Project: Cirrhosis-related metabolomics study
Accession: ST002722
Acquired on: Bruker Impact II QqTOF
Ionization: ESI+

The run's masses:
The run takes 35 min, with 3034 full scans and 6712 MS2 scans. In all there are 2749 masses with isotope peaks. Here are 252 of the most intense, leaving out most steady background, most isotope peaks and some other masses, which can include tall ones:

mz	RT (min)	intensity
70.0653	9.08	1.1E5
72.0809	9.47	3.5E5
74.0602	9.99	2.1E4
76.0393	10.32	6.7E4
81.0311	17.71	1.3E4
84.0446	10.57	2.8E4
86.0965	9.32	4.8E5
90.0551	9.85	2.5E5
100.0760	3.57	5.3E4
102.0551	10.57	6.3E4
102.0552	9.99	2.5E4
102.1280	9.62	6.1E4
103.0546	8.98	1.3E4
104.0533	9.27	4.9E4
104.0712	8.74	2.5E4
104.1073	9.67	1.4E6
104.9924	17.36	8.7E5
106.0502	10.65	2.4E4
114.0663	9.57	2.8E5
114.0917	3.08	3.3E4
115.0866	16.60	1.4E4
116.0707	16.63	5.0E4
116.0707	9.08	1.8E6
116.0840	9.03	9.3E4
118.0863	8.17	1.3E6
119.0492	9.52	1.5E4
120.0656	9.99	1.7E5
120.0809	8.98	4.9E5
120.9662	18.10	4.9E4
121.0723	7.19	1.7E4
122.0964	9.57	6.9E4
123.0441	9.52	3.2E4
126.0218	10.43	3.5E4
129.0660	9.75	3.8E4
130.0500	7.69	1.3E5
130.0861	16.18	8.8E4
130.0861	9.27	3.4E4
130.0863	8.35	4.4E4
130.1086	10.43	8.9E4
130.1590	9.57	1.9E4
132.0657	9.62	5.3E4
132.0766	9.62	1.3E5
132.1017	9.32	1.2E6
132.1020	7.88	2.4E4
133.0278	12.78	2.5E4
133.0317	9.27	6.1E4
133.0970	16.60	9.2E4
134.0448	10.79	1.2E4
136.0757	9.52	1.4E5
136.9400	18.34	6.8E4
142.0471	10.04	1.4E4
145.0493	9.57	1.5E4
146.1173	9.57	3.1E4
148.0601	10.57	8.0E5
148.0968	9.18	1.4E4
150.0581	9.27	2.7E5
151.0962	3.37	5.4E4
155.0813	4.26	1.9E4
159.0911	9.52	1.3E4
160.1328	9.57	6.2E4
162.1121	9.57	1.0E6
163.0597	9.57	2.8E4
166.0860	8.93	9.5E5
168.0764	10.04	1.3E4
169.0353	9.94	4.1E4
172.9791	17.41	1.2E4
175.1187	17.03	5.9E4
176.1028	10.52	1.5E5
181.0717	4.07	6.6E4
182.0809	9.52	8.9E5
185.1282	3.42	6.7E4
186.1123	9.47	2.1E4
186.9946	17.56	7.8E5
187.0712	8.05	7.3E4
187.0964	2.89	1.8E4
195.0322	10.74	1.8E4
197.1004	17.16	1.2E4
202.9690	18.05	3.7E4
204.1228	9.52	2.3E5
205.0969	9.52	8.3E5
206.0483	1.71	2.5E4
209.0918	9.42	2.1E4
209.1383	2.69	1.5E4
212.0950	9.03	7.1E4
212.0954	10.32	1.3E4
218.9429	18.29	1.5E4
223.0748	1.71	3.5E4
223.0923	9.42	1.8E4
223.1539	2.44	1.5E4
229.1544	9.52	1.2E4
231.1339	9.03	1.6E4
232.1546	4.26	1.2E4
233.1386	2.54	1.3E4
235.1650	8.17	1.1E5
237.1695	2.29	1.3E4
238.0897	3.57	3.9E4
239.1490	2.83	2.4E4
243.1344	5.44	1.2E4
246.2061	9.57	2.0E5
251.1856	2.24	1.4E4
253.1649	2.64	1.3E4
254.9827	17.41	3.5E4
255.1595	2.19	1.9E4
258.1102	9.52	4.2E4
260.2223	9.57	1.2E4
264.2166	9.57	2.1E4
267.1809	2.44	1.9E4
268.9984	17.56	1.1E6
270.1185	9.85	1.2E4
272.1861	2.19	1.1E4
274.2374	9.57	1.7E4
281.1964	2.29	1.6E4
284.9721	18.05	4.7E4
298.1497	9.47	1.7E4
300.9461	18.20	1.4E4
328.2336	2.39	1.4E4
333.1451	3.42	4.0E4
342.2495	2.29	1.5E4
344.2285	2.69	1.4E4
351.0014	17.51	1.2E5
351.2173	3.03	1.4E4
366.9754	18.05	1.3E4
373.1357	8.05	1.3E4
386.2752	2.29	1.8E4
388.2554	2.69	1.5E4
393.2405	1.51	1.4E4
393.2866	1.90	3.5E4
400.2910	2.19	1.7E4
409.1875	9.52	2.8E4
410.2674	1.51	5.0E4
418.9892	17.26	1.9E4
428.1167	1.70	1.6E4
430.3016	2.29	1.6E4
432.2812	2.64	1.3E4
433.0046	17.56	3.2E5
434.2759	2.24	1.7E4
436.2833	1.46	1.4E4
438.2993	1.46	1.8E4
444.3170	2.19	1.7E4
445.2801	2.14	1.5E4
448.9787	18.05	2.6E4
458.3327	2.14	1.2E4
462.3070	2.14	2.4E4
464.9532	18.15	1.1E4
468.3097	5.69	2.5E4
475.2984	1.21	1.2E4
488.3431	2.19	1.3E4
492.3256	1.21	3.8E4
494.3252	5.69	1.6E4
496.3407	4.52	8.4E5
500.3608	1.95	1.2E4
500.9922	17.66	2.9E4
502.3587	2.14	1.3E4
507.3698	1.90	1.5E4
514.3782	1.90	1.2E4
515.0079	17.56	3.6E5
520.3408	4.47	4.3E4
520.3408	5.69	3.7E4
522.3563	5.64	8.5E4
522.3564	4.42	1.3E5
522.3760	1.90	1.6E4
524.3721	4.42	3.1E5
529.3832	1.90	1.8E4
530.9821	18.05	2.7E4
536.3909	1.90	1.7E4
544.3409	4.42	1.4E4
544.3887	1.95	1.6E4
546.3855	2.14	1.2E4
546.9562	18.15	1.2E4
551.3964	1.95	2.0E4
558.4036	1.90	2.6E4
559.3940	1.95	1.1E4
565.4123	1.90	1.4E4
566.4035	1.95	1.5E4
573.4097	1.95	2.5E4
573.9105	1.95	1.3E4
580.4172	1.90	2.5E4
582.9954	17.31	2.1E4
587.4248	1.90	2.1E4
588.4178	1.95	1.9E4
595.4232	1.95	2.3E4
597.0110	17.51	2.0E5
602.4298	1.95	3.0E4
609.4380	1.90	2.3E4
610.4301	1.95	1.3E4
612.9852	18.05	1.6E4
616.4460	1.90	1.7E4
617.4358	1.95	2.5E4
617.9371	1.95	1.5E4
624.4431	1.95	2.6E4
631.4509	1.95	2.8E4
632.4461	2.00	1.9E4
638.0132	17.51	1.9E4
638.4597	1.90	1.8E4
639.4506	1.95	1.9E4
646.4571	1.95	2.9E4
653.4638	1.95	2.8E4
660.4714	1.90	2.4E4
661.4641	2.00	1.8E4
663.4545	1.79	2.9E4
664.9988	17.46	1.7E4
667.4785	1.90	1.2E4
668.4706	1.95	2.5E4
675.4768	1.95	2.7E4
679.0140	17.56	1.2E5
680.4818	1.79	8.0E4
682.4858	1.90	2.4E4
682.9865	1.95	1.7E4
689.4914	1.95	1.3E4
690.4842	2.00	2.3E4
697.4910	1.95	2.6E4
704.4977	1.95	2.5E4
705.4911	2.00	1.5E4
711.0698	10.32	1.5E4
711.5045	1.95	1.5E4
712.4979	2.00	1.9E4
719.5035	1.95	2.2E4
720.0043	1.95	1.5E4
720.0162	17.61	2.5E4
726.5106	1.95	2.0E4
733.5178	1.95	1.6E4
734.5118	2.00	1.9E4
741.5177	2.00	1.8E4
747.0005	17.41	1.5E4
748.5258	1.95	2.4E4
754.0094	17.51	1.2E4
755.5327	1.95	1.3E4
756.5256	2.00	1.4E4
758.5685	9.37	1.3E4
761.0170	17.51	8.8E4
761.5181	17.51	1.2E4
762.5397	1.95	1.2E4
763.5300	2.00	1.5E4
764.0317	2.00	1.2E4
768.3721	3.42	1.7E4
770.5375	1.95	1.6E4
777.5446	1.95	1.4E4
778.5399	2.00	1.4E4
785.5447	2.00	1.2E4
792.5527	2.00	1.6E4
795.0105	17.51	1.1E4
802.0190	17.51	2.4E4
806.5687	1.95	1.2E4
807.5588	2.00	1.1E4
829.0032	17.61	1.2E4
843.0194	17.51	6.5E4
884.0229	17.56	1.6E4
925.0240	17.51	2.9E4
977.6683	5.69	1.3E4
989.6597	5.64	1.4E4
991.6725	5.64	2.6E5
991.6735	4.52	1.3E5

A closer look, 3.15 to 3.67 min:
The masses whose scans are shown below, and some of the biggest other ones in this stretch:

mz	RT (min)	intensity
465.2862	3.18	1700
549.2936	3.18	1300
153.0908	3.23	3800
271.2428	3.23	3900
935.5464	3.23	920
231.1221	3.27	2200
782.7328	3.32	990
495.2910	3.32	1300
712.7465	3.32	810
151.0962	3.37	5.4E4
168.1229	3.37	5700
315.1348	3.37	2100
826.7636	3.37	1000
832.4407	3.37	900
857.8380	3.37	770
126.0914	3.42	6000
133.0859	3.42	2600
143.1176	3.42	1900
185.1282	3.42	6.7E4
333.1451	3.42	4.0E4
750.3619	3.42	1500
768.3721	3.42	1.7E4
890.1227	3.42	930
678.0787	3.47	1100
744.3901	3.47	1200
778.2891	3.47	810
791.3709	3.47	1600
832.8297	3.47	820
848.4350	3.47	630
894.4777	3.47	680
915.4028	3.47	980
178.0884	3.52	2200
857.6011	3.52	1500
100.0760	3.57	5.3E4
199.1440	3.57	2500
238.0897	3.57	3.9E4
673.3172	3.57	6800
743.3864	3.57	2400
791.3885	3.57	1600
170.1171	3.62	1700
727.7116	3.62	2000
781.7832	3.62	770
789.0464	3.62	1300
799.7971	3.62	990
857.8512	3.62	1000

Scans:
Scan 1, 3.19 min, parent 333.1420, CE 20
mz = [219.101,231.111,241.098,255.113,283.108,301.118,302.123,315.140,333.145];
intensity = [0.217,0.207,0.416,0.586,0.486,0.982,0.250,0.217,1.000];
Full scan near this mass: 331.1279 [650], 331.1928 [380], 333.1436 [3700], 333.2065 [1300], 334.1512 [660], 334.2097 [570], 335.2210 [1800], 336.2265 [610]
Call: C17H21N2O5+; most likely C17H20N2O5 as [M+H]+. No structure assigned.
Annotated peaks: m/z 219.101 C13H15O3+; m/z 231.111 C13H15N2O2+; m/z 241.098 C14H13N2O2+ loss of C3H8O3; m/z 255.113 C15H15N2O2+ loss of C2H6O3; m/z 283.108 C16H15N2O3+; m/z 301.118 C16H17N2O4+ loss of CH4O; m/z 333.145 C17H21N2O5+ (precursor)

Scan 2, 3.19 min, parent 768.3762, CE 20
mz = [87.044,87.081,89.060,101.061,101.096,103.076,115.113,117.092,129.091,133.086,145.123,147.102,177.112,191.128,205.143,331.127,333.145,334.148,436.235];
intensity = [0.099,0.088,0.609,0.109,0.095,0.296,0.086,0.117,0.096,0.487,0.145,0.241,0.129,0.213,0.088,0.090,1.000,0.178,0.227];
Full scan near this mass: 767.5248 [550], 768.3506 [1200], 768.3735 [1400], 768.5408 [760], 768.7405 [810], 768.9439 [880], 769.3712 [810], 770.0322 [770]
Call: Low-mass fragments fit 89.060 C4H9O2+, 87.044 C4H7O2+. Commonly read as 89.060 (polyethylene glycol unit), though other structures fit. The spectrum may be mixed.

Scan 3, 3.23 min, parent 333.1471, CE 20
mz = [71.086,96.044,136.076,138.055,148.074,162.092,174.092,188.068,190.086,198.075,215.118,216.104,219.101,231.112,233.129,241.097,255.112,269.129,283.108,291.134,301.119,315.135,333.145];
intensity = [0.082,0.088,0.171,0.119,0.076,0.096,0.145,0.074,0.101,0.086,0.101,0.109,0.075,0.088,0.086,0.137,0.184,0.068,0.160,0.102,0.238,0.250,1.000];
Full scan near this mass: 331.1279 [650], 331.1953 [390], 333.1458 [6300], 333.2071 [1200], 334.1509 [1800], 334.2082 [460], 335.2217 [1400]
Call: Tentative composition C17H21N2O5+.
Annotated peaks: m/z 71.086 C5H11+; m/z 96.044 C5H6NO+; m/z 136.076 C8H10NO+; m/z 138.055 C7H8NO2+; m/z 148.074 C9H10NO+; m/z 162.092 C10H12NO+; m/z 174.092 C11H12NO+; m/z 190.086 C11H12NO2+; m/z 198.075 C9H12NO4+; m/z 215.118 C13H15N2O+; m/z 216.104 C13H14NO2+; m/z 219.101 C13H15O3+; m/z 231.112 C13H15N2O2+; m/z 233.129 C13H17N2O2+; m/z 241.097 C14H13N2O2+ loss of C3H8O3; m/z 255.112 C15H15N2O2+ loss of C2H6O3; m/z 269.129 C16H17N2O2+ loss of CH2O2 + H2O; m/z 283.108 C16H15N2O3+; m/z 291.134 C15H19N2O4+ loss of C2H2O; m/z 301.119 C16H17N2O4+ loss of CH4O; m/z 315.135 C17H19N2O4+ loss of H2O; m/z 333.145 C17H21N2O5+ (precursor)

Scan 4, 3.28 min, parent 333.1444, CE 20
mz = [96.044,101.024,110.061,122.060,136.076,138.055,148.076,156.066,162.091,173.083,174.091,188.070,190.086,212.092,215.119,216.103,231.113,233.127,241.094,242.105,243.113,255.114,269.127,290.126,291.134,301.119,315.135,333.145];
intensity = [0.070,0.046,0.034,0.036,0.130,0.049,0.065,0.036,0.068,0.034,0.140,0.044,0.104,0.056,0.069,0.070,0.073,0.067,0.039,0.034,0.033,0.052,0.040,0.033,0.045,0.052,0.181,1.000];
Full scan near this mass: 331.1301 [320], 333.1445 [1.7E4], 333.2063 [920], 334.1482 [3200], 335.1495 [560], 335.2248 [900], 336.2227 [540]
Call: Tentative composition C17H21N2O5+.
Annotated peaks: m/z 96.044 C5H6NO+; m/z 101.024 C4H5O3+; m/z 110.061 C6H8NO+; m/z 122.060 C7H8NO+; m/z 136.076 C8H10NO+; m/z 138.055 C7H8NO2+; m/z 148.076 C9H10NO+; m/z 156.066 C7H10NO3+; m/z 162.091 C10H12NO+; m/z 174.091 C11H12NO+; m/z 188.070 C11H10NO2+; m/z 190.086 C11H12NO2+; m/z 212.092 C10H14NO4+; m/z 215.119 C13H15N2O+; m/z 216.103 C13H14NO2+; m/z 231.113 C13H15N2O2+; m/z 233.127 C13H17N2O2+; m/z 243.113 C14H15N2O2+ loss of C3H6O3; m/z 255.114 C15H15N2O2+ loss of C2H6O3; m/z 269.127 C16H17N2O2+ loss of CH2O2 + H2O; m/z 291.134 C15H19N2O4+ loss of C2H2O; m/z 301.119 C16H17N2O4+ loss of CH4O; m/z 315.135 C17H19N2O4+ loss of H2O; m/z 333.145 C17H21N2O5+ (precursor)

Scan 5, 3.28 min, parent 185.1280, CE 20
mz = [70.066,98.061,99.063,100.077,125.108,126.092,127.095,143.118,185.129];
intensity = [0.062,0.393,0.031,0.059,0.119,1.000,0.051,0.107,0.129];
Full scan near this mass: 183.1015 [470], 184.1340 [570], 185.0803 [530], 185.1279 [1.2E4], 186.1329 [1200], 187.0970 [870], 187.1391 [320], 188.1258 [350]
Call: [M+H]+ of C9H16N2O2, probably N-[3-(2-oxopyrrolidin-1-yl)propyl]acetamide, CC(=O)NCCCN1CCCC1=O.
Candidates for C9H16N2O2 [M+H]+, with the chance of each: N-[3-(2-oxopyrrolidin-1-yl)propyl]acetamide, CC(=O)NCCCN1CCCC1=O, p=78%; not listed, p=22%
Annotated peaks: m/z 70.066 C4H8N+ pyrrolinium (proline/pyrrolidine immonium); m/z 98.061 C5H8NO+ loss of C4H9NO; m/z 100.077 C5H10NO+ loss of C4H7NO; m/z 125.108 C7H13N2+ loss of C2H4O2; m/z 126.092 C7H12NO+ (*CCCN1CCCC1=O); m/z 143.118 C7H15N2O+ loss of C2H2O; m/z 185.129 C9H17N2O2+ (precursor)

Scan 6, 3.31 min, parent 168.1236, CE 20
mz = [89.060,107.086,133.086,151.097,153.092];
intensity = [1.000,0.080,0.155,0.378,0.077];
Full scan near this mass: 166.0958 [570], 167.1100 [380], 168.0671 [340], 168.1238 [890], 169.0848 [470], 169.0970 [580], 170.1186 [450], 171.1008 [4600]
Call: [M+NH4]+ of C6H14O4, probably Triethylene glycol, OCCOCCOCCO.
Candidates for C6H14O4 [M+NH4]+, with the chance of each: Triethylene glycol, OCCOCCOCCO, p=81%; not listed, p=19%
Annotated peaks: m/z 89.060 C4H9O2+ (*CCOCCO); m/z 133.086 C6H13O3+ loss of H2O + NH3; m/z 151.097 C6H15O4+ loss of NH3

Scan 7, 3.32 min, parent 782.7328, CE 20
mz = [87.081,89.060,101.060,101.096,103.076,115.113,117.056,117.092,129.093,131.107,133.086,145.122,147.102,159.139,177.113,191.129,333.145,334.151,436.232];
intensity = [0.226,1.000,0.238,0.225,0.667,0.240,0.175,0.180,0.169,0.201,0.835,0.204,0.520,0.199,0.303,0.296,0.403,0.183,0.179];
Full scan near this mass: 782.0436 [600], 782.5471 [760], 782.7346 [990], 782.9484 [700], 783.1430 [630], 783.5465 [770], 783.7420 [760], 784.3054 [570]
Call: Low-mass fragments fit 129.093 C7H13O2+, 89.060 C4H9O2+. Commonly read as 89.060 (polyethylene glycol unit), though other structures fit. The spectrum may be mixed.

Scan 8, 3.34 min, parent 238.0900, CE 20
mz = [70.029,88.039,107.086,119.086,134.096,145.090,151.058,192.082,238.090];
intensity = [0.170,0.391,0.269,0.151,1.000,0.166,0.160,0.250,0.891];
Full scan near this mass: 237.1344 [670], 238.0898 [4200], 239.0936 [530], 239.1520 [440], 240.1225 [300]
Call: [M+H]+ of C12H15NO2S; a weak lead is 2-(3,4-dimethylphenyl)-1,3-thiazolidine-4-carboxylic acid, Cc1ccc(C2NC(C(=O)O)CS2)cc1C or something close to it.
Annotated peaks: m/z 70.029 C3H4NO+; m/z 88.039 C3H6NO2+; m/z 107.086 C8H11+; m/z 119.086 C9H11+; m/z 134.096 C9H12N+; m/z 151.058 C9H11S+ loss of C3H5NO2; m/z 238.090 C12H16NO2S+ (precursor)

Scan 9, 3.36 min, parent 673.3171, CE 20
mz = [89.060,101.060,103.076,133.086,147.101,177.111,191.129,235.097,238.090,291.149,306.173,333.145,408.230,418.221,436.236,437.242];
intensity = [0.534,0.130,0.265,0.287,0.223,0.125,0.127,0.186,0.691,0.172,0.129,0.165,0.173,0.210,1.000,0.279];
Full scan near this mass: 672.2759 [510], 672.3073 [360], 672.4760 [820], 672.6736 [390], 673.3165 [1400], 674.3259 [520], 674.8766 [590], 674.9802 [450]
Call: Low-mass fragments fit 89.060 C4H9O2+. Commonly read as 89.060 (polyethylene glycol unit), though other structures fit.

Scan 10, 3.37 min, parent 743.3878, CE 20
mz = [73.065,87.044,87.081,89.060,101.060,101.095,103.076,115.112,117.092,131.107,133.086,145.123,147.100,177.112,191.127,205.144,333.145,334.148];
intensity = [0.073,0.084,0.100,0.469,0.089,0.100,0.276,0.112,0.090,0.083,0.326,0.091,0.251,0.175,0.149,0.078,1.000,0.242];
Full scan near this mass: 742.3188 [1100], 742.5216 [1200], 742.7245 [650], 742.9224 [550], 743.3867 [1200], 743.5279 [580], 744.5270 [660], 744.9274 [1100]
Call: Low-mass fragments fit 89.060 C4H9O2+, 87.044 C4H7O2+. Commonly read as 89.060 (polyethylene glycol unit), though other structures fit. The spectrum may be mixed.

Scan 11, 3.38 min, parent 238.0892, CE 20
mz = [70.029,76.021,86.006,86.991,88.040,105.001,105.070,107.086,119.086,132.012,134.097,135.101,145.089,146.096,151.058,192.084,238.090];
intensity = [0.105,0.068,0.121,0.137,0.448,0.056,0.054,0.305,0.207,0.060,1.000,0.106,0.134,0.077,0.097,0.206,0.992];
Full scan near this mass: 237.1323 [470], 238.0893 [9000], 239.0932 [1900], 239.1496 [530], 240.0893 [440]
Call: The ion is C12H16NO2S+.
Annotated peaks: m/z 70.029 C3H4NO+; m/z 76.021 C2H6NS+; m/z 86.006 C3H4NS+; m/z 86.991 C3H3OS+; m/z 88.040 C3H6NO2+; m/z 105.001 C3H5O2S+; m/z 105.070 C8H9+; m/z 107.086 C8H11+; m/z 119.086 C9H11+; m/z 132.012 C4H6NO2S+; m/z 134.097 C9H12N+; m/z 146.096 C10H12N+ loss of C2H4O2S; m/z 151.058 C9H11S+ loss of C3H5NO2; m/z 192.084 C11H14NS+ loss of CH2O2; m/z 238.090 C12H16NO2S+ (precursor)

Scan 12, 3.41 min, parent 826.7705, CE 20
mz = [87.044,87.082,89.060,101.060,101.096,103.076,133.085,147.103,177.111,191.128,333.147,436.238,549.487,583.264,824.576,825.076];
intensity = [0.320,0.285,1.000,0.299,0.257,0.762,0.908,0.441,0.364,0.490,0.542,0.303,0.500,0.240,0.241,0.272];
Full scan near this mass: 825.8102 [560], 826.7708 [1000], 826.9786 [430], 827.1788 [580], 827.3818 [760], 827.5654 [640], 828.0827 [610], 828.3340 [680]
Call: Low-mass fragments fit 89.060 C4H9O2+, 87.044 C4H7O2+. Commonly read as 89.060 (polyethylene glycol unit), though other structures fit. The spectrum may be mixed.

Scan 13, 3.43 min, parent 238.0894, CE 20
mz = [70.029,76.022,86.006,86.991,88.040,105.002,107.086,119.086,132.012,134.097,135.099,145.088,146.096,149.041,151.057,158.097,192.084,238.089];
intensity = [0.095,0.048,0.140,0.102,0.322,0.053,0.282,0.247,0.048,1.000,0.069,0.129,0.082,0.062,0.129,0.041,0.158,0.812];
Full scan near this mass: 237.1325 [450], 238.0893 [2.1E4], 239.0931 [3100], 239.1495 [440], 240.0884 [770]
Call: The ion is C12H16NO2S+.
Annotated peaks: m/z 70.029 C3H4NO+; m/z 76.022 C2H6NS+; m/z 86.006 C3H4NS+; m/z 86.991 C3H3OS+; m/z 88.040 C3H6NO2+; m/z 105.002 C3H5O2S+; m/z 107.086 C8H11+; m/z 119.086 C9H11+; m/z 132.012 C4H6NO2S+; m/z 134.097 C9H12N+; m/z 146.096 C10H12N+ loss of C2H4O2S; m/z 149.041 C9H9S+ loss of C3H7NO2; m/z 151.057 C9H11S+ loss of C3H5NO2; m/z 158.097 C11H12N+ loss of CH4O2S; m/z 192.084 C11H14NS+ loss of CH2O2; m/z 238.089 C12H16NO2S+ (precursor)

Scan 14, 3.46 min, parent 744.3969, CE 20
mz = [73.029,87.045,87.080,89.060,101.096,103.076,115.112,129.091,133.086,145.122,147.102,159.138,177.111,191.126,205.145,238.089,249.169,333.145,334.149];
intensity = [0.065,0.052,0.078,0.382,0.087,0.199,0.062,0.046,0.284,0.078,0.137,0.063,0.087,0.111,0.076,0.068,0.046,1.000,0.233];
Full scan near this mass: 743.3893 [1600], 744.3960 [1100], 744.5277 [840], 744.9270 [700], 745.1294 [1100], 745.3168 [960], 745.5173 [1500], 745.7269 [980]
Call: Low-mass fragments fit 89.060 C4H9O2+, 87.045 C4H7O2+, 73.029 C3H5O2+. Commonly read as 89.060 (polyethylene glycol unit), though other structures fit. Candidate ion formulas, none certain: C40H58NO12+ 0.15. The spectrum may be mixed.

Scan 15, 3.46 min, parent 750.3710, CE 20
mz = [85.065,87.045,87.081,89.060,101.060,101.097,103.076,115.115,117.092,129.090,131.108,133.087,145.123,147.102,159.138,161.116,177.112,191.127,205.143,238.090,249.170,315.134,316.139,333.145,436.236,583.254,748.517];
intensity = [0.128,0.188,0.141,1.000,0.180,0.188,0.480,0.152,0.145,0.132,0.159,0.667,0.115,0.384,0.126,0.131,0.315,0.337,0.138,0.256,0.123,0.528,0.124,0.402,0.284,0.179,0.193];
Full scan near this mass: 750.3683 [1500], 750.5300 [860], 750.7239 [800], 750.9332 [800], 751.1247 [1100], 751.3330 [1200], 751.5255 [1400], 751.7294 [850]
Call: Low-mass fragments fit 89.060 C4H9O2+, 87.045 C4H7O2+. Commonly read as 89.060 (polyethylene glycol unit), though other structures fit. The spectrum may be mixed.

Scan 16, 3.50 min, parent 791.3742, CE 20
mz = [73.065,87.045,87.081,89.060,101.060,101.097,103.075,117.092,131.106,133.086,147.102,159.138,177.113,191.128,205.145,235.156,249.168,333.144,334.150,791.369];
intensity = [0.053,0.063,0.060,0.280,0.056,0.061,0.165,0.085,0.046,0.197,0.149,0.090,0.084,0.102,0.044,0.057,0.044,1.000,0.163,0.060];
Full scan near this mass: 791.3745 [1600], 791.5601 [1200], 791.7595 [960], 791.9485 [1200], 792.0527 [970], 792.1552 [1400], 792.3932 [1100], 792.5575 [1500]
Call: Low-mass fragments fit 89.060 C4H9O2+, 87.045 C4H7O2+. Commonly read as 89.060 (polyethylene glycol unit), though other structures fit. The spectrum may be mixed.

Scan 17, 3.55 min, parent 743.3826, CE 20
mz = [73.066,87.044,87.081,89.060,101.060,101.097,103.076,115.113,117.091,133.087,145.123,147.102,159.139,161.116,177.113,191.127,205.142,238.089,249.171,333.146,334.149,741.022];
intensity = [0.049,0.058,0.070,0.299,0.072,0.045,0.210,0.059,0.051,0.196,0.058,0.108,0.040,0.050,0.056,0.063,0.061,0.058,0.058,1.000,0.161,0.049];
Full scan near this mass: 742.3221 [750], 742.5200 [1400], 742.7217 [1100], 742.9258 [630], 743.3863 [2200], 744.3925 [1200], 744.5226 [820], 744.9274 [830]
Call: Low-mass fragments fit 89.060 C4H9O2+, 87.044 C4H7O2+. Commonly read as 89.060 (polyethylene glycol unit), though other structures fit. The spectrum may be mixed.

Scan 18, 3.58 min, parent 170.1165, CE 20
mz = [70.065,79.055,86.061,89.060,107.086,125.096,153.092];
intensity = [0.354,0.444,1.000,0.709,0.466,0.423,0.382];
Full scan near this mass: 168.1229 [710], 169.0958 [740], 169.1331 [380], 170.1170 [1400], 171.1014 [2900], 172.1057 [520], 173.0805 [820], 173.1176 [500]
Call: The ion is C9H16NO2+.
Annotated peaks: m/z 70.065 C4H8N+; m/z 79.055 C6H7+ loss of C3H9NO2; m/z 86.061 C4H8NO+ loss of C5H8O; m/z 107.086 C8H11+ loss of CH5NO2; m/z 125.096 C8H13O+ loss of CH3NO; m/z 153.092 C9H13O2+ loss of NH3

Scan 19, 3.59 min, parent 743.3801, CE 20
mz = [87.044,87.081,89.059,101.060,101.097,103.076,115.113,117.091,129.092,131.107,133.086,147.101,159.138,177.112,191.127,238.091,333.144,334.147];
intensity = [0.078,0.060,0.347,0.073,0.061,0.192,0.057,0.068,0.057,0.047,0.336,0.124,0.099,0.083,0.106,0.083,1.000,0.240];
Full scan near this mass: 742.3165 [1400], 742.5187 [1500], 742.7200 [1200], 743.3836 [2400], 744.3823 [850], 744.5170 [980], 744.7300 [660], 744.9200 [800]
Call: Low-mass fragments fit 89.059 C4H9O2+, 87.044 C4H7O2+. Commonly read as 89.059 (polyethylene glycol unit), though other structures fit. The spectrum may be mixed.

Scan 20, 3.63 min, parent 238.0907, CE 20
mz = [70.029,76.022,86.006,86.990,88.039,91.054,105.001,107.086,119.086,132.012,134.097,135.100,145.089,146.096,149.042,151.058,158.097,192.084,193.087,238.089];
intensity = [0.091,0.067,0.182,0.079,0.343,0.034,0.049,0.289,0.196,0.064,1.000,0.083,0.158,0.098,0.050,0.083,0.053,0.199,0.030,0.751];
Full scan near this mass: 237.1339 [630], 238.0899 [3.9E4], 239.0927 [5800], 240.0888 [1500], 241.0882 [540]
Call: [M+H]+ of C12H15NO2S; a weak lead is 2-(3,4-dimethylphenyl)-1,3-thiazolidine-4-carboxylic acid, Cc1ccc(C2NC(C(=O)O)CS2)cc1C or something close to it.
Annotated peaks: m/z 70.029 C3H4NO+; m/z 76.022 C2H6NS+; m/z 86.006 C3H4NS+; m/z 86.990 C3H3OS+; m/z 88.039 C3H6NO2+; m/z 105.001 C3H5O2S+; m/z 107.086 C8H11+; m/z 119.086 C9H11+; m/z 132.012 C4H6NO2S+; m/z 134.097 C9H12N+; m/z 146.096 C10H12N+ loss of C2H4O2S; m/z 149.042 C9H9S+ loss of C3H7NO2; m/z 151.058 C9H11S+ loss of C3H5NO2; m/z 158.097 C11H12N+ loss of CH4O2S; m/z 192.084 C11H14NS+ loss of CH2O2; m/z 238.089 C12H16NO2S+ (precursor)

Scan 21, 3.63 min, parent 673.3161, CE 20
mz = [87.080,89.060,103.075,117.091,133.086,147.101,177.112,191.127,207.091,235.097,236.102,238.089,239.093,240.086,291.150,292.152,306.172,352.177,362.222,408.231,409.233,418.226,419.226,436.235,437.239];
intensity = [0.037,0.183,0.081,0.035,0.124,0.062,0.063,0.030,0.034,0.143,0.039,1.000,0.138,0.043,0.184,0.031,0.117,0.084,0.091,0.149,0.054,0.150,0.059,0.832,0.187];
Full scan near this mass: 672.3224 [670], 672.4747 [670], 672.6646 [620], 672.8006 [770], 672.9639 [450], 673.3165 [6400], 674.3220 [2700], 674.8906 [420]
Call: Low-mass fragments fit 89.060 C4H9O2+. Commonly read as 89.060 (polyethylene glycol unit), though other structures fit.

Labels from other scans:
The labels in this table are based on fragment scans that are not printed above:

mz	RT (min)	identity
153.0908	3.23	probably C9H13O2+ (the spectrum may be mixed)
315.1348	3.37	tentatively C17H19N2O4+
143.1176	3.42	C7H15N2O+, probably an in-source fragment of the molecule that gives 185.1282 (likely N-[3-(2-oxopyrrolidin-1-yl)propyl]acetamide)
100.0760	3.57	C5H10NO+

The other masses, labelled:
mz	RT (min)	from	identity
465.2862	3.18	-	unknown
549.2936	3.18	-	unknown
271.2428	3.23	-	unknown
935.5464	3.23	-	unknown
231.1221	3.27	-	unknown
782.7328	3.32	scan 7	unknown
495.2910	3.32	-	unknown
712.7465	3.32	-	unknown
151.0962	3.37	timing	probably [M+H]+ of the molecule that gives 168.1229 (likely Triethylene glycol), usually a lab contaminant
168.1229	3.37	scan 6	likely Triethylene glycol, C6H14O4 [M+NH4]+, usually a lab contaminant
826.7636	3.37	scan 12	unknown
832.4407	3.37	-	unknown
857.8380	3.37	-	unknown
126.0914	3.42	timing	probably an in-source fragment of the molecule that gives 185.1282 (likely N-[3-(2-oxopyrrolidin-1-yl)propyl]acetamide)
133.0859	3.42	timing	probably [M+H-H2O]+ of the molecule that gives 168.1229 (likely Triethylene glycol), usually a lab contaminant
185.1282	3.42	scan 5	likely N-[3-(2-oxopyrrolidin-1-yl)propyl]acetamide, C9H16N2O2 [M+H]+
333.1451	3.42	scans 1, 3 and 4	probably C17H20N2O5 [M+H]+
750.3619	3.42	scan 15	unknown
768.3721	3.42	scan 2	unknown
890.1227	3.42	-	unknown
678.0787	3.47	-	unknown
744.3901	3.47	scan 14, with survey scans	probably an isotope peak of 743.3864
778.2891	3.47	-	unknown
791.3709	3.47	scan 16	unknown
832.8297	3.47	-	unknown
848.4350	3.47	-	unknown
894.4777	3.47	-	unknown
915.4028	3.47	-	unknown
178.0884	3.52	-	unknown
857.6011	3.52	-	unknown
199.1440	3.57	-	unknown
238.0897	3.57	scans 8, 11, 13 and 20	tentatively 2-(3,4-dimethylphenyl)-1,3-thiazolidine-4-carboxylic acid or an isomer, C12H15NO2S [M+H]+
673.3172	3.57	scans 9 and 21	unknown
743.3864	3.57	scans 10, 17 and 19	unknown
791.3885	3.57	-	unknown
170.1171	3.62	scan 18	C9H16NO2+
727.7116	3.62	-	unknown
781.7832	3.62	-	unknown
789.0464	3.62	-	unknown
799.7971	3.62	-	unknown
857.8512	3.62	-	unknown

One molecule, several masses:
- At 3.37 min, 3 masses probably come from one molecule, likely Triethylene glycol (C6H14O4), usually a lab contaminant: 168.1229 [M+NH4]+, 151.0962 [M+H]+ and 133.0859 [M+H-H2O]+.
- At 3.42 min, 3 masses probably come from one molecule, likely N-[3-(2-oxopyrrolidin-1-yl)propyl]acetamide (C9H16N2O2): 185.1282 [M+H]+, 126.0914 fragment and 143.1176 fragment.